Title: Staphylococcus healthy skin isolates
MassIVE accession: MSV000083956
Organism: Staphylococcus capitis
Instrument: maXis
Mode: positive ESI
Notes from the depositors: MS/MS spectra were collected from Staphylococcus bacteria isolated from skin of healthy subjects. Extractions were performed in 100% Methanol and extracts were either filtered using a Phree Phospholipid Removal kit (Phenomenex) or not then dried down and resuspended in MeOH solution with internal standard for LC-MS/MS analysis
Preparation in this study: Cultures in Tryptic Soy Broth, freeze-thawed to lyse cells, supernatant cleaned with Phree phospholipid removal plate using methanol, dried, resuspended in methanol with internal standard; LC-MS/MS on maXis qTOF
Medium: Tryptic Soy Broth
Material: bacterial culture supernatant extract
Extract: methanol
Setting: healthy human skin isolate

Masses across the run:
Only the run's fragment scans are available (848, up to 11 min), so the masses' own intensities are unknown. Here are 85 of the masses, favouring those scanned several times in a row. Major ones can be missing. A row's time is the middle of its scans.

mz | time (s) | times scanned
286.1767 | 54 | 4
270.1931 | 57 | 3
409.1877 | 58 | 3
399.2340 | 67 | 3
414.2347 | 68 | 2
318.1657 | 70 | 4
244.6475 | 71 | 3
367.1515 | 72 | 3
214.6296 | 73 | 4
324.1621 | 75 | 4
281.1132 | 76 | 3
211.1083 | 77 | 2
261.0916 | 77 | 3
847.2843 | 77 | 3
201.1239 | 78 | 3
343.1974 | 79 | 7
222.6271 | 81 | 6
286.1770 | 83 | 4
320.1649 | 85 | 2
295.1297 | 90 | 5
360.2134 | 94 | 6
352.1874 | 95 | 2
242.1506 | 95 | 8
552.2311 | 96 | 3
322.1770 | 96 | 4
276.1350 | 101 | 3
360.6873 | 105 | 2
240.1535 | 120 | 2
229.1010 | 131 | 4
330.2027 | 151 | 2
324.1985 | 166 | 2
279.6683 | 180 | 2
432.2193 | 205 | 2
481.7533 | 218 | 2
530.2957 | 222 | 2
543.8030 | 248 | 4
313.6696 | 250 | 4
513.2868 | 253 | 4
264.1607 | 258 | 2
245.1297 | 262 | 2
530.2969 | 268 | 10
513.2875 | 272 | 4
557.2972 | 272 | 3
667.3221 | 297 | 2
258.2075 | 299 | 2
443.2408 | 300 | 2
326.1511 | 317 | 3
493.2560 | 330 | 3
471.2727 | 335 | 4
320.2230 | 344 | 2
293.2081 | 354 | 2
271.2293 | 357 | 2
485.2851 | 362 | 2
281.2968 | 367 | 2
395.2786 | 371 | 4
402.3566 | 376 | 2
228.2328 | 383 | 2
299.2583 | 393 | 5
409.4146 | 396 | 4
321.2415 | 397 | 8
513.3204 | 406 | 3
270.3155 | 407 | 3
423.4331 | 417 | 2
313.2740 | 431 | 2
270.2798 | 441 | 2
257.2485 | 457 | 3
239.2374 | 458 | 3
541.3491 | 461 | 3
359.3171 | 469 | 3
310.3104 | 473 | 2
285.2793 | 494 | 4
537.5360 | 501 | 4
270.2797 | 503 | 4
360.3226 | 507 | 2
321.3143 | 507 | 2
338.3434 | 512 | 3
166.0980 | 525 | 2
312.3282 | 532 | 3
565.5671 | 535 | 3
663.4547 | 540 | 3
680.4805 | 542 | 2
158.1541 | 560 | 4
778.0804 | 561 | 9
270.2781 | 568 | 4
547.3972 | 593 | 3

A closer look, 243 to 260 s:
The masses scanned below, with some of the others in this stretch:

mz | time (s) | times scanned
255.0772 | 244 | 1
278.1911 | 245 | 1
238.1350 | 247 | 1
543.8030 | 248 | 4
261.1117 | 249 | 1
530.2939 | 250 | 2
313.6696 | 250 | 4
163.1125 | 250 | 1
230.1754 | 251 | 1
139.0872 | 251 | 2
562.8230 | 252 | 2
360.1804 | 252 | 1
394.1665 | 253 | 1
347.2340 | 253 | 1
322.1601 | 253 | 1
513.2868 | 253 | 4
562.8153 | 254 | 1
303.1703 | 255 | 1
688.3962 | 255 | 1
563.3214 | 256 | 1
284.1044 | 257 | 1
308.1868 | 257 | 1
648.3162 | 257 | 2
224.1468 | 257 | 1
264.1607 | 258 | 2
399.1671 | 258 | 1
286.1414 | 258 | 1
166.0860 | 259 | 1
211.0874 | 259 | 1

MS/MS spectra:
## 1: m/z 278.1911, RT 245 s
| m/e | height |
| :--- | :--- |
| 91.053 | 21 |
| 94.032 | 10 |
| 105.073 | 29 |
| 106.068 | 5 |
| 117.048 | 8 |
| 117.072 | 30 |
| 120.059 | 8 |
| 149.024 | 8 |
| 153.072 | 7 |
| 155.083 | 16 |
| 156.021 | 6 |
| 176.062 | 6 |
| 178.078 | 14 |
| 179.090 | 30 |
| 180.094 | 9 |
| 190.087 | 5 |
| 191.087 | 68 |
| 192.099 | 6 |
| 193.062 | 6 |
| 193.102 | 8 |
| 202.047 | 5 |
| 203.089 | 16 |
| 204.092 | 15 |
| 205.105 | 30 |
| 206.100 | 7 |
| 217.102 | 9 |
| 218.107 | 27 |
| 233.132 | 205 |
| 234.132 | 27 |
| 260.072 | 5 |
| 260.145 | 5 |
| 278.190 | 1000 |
Composition C20H24N+; not identified further. A better scan would help confirm this. (p = 0.95).
Peaks: 91.053: C7H7+; 191.087: C15H11+ (loss of C5H13N); 233.132: C18H17+ (loss of C2H7N); 278.190: C20H24N+ (precursor)

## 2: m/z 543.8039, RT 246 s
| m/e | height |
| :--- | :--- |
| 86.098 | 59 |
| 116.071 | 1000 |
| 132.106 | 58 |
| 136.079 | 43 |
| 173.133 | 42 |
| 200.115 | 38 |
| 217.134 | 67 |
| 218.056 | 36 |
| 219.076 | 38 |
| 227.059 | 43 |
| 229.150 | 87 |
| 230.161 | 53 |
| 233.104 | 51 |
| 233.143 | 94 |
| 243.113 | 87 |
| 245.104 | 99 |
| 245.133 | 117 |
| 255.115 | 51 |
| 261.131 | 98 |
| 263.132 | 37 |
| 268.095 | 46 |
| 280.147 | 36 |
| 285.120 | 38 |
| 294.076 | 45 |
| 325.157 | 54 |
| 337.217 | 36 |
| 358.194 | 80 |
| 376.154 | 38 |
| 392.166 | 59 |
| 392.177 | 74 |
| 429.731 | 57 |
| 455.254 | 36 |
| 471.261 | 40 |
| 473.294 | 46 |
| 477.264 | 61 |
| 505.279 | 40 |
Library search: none. No formula scored well. Small ions: 116.071 C5H10NO2+, 86.098 C5H12N+.

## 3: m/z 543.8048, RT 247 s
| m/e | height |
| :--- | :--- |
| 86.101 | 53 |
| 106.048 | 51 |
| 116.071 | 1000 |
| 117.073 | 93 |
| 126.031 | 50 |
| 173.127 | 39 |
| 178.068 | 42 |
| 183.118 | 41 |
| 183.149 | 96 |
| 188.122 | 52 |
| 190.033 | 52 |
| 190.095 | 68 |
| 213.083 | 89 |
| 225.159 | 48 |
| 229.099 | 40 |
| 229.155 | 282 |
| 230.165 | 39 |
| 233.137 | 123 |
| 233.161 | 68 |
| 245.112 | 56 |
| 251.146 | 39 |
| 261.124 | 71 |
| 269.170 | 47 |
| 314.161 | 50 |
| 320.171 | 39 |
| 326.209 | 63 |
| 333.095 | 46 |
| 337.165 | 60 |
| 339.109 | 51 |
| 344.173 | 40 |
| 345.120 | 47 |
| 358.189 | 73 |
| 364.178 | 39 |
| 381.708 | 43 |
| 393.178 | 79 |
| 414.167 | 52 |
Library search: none. No formula scored well. Small ions: 116.071 C5H10NO2+, 106.048 C3H8NO3+.

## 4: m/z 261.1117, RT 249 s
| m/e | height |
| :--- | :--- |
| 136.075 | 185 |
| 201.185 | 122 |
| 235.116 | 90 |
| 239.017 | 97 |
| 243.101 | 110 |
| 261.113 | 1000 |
Ion formula probably C15H17O4+. A better scan would help confirm this.

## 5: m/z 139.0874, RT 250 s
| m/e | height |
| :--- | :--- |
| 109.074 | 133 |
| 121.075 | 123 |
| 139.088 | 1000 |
Composition C7H11N2O+; not identified further. A better scan would help confirm this.

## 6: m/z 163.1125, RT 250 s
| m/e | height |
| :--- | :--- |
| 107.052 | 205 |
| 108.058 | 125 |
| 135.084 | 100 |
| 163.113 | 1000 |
Composition C11H15O+; not identified further. A better scan would help confirm this.

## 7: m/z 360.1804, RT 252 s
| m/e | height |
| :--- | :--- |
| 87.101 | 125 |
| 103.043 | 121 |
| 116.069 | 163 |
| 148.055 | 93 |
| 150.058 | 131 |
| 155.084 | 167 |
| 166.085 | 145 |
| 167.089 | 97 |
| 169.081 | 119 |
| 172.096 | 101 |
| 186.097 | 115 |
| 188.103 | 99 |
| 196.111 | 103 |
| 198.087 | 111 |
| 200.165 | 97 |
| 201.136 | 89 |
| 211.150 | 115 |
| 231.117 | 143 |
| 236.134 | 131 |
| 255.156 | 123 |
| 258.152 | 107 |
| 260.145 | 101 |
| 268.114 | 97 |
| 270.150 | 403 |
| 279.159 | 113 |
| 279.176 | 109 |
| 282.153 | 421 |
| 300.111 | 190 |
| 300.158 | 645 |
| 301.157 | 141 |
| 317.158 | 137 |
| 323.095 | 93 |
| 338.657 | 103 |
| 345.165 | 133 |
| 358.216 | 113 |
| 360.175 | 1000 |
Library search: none. No formula scored well. Mass differences fit C2H4O2 to 300.158. Small ions: 116.069 C5H10NO2+.

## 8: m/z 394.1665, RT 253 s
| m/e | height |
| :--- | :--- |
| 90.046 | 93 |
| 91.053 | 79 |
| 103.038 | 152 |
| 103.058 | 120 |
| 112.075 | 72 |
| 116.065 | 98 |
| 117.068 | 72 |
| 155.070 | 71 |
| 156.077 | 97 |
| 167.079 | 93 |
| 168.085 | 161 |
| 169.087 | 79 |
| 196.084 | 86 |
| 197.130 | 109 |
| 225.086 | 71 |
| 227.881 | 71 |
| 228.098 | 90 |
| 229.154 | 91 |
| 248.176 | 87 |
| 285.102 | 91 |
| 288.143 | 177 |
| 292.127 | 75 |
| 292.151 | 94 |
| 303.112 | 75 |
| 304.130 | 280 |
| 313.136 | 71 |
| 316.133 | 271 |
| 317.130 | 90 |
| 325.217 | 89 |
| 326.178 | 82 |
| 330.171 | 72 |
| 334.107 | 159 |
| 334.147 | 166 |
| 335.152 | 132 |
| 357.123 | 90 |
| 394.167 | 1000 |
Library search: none. Formula candidates: C20H28NO5S+ 0.20. Mass differences fit C2H4O2 to 334.147. Small ions: 103.038 C4H7O3+.

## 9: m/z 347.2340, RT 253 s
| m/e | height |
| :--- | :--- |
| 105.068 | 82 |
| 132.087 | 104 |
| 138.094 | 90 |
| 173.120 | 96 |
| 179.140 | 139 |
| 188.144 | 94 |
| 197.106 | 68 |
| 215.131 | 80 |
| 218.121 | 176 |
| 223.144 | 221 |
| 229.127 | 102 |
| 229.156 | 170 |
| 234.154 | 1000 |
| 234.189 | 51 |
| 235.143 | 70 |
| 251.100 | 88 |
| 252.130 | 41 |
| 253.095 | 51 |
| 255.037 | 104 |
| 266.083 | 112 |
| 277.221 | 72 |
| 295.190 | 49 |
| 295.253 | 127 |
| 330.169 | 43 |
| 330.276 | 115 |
Composition C20H31N2O3+; not identified further. A better scan would help confirm this. Some main peaks are unassigned, so the spectrum may be mixed.

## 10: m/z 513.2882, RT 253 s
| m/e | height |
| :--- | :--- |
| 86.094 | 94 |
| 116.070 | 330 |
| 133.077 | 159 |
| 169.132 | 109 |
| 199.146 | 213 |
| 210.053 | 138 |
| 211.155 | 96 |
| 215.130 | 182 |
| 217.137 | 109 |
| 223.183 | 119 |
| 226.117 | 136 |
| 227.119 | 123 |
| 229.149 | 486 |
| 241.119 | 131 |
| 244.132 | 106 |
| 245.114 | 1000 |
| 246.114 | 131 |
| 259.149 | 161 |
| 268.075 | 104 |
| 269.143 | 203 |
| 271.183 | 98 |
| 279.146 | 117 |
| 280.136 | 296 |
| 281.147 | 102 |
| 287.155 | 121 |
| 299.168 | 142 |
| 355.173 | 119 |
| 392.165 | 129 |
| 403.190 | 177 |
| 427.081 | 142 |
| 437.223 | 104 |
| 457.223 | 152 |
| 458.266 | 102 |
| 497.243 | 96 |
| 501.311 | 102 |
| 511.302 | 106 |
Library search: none. No formula scored well. Mass differences fit C4H8 to 457.223. Small ions: 116.070 C5H10NO2+, 86.094 C5H12N+.

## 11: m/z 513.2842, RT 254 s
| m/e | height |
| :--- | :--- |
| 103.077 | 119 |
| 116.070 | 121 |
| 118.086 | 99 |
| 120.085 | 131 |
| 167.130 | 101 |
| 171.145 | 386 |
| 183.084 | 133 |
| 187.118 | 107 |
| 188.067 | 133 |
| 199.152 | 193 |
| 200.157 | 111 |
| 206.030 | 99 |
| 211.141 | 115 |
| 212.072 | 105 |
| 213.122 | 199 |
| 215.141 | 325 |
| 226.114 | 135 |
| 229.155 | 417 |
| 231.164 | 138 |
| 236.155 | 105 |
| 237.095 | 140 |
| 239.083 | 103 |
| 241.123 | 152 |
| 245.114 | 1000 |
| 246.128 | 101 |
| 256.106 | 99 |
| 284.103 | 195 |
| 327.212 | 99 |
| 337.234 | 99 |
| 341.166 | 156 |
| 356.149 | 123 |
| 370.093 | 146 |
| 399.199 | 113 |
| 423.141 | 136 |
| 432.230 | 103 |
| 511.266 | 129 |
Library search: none. No formula scored well. Small ions: 118.086 C5H12NO2+, 116.070 C5H10NO2+.

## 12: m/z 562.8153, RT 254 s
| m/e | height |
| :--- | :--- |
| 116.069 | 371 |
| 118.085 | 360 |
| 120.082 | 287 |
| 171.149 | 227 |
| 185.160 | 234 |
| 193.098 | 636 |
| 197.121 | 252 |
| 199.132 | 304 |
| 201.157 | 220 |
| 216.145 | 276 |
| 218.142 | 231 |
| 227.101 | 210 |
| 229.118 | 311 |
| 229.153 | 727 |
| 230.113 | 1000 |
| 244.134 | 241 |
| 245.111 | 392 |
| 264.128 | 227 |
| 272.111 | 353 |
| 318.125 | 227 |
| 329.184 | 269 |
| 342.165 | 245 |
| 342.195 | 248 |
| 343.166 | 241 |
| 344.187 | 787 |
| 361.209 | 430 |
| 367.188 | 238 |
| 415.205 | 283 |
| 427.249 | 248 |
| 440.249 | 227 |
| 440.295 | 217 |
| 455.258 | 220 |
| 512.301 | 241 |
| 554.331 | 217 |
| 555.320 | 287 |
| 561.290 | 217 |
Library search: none. No formula scored well. Small ions: 118.085 C5H12NO2+, 116.069 C5H10NO2+.

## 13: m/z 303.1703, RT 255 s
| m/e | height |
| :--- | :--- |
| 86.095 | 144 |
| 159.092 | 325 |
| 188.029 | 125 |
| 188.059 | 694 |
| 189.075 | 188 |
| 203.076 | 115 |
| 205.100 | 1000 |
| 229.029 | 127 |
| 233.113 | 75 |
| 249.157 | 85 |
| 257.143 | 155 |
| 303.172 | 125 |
Likely formula C17H22N2O3 ([M+H]+, ion C17H23N2O3+). A better scan would help confirm this. (p = 0.87).
Peaks: 86.095: C5H12N+; 159.092: C10H11N2+; 205.100: C16H13+; 249.157: C14H21N2O2+ (loss of C3H2O); 303.172: C17H23N2O3+ (precursor)

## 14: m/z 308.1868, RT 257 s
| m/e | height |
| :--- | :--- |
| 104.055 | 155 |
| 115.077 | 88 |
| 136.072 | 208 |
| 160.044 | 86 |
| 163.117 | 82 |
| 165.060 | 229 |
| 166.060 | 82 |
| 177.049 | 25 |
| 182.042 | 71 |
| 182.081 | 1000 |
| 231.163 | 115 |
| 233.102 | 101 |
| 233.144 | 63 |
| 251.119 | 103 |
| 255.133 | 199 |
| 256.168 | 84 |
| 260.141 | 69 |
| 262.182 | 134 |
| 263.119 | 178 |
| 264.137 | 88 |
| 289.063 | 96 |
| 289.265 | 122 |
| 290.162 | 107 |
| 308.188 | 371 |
Tentatively Tyr-C8:0, CCCCCCCC(=O)NC(Cc1ccc(O)cc1)C(=O)O (C17H25NO4, [M+H]+). (p = 0.52). Class: Carboxylic acids and derivatives.
Peaks: 115.077: C6H11O2+; 182.081: C9H12NO3+; 262.182: C16H24NO2+ (loss of CH2O2); 308.188: C17H26NO4+ (precursor)
Candidates for C17H25NO4 [M+H]+, with the chance of each: Tyr-C8:0, CCCCCCCC(=O)NC(Cc1ccc(O)cc1)C(=O)O: 52%; something else: 48%

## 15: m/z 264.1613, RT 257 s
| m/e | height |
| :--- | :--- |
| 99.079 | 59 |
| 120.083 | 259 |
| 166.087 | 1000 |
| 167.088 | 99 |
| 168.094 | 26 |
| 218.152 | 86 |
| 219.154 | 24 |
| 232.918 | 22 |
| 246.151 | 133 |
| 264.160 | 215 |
Tentatively Phe-C6:0, CCCCCC(=O)NC(Cc1ccccc1)C(=O)O (C15H21NO3, [M+H]+). (p = 0.64). Class: Carboxylic acids and derivatives.
Peaks: 99.079: C6H11O+; 166.087: C9H12NO2+ (loss of C6H10O); 218.152: C14H20NO+ (loss of CH2O2); 246.151: C15H20NO2+ (loss of H2O); 264.160: C15H22NO3+ (precursor)
Candidates for C15H21NO3 [M+H]+, with the chance of each: Phe-C6:0, CCCCCC(=O)NC(Cc1ccccc1)C(=O)O: 64%; 2-(4-methylpentanoylamino)-3-phenylpropanoic acid, CC(C)CCC(=O)NC(Cc1ccccc1)C(=O)O: 7%; something else: 29%

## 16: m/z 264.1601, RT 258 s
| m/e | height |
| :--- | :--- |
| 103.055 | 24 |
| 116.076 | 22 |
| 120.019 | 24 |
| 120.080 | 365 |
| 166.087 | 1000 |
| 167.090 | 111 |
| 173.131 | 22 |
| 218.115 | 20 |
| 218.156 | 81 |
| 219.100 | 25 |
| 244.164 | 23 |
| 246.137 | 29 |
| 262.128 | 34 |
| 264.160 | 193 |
Tentatively Phe-C6:0, CCCCCC(=O)NC(Cc1ccccc1)C(=O)O (C15H21NO3, [M+H]+). (p = 0.64). Class: Carboxylic acids and derivatives.
Peaks: 120.080: C8H10N+; 166.087: C9H12NO2+ (loss of C6H10O); 218.156: C14H20NO+ (loss of CH2O2); 264.160: C15H22NO3+ (precursor)
Candidates for C15H21NO3 [M+H]+, with the chance of each: Phe-C6:0, CCCCCC(=O)NC(Cc1ccccc1)C(=O)O: 64%; 2-(4-methylpentanoylamino)-3-phenylpropanoic acid, CC(C)CCC(=O)NC(Cc1ccccc1)C(=O)O: 7%; something else: 29%

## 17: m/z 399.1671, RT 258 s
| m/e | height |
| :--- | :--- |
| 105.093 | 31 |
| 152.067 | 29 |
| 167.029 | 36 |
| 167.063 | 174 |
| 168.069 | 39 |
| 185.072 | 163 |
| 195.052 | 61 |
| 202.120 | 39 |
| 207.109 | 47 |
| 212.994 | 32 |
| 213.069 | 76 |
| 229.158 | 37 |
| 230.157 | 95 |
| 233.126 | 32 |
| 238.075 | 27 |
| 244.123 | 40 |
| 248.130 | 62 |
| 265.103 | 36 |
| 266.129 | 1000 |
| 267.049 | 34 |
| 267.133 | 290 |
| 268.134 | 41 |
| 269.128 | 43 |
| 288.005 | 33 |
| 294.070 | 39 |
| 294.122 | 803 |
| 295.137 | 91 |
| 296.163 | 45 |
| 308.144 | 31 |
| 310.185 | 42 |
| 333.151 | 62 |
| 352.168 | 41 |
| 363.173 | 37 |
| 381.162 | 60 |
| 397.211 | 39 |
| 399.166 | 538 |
Likely formula C20H22N4O5 ([M+H]+, ion C20H23N4O5+). (p = 0.91).
Peaks: 185.072: C11H9N2O+; 195.052: C7H7N4O3+; 207.109: C6H15N4O4+; 213.069: C17H9+; 266.129: C16H16N3O+; 269.128: C16H17N2O2+; 294.122: C17H16N3O2+; 295.137: C13H19N4O4+; 399.166: C20H23N4O5+ (precursor)
Candidates for C20H22N4O5 [M+H]+, with the chance of each: CC(C)C(NC(=O)c1cc2c(cn1)[nH]c1ccccc12)C(=O)NC(CO)C(=O)O (in silico): 22%; something else: 78%

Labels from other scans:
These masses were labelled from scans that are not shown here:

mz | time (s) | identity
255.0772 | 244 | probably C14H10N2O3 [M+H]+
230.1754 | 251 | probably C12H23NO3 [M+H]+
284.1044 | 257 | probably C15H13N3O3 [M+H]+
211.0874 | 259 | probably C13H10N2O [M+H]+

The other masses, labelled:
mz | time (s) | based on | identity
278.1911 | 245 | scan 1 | probably C20H24N+
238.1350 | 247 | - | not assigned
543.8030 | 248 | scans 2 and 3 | not assigned
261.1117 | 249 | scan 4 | tentatively C15H17O4+
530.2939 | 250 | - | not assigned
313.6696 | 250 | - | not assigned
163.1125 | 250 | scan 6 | probably C11H15O+
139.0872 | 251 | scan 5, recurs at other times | probably C7H11N2O+ (perhaps background, or a peak's tail)
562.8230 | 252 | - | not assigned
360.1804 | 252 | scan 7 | not assigned
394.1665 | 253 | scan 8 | not assigned
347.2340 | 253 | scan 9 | probably C20H31N2O3+ (the spectrum may be mixed)
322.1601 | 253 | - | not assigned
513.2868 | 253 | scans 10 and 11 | not assigned
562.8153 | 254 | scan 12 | not assigned
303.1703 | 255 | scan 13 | probably C17H22N2O3 [M+H]+
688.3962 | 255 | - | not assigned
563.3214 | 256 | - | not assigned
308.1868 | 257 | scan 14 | tentatively Tyr-C8:0, C17H25NO4 [M+H]+
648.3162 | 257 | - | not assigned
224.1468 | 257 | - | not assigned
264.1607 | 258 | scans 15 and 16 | tentatively Phe-C6:0, C15H21NO3 [M+H]+
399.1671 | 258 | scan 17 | probably C20H22N4O5 [M+H]+
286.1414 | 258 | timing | probably [M+Na]+ of the molecule that gives 264.1607 (tentatively Phe-C6:0)
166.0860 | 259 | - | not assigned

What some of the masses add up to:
- At 258 s, 2 masses probably come from one molecule, tentatively Phe-C6:0 (C15H21NO3): 264.1607 [M+H]+ and 286.1414 [M+Na]+.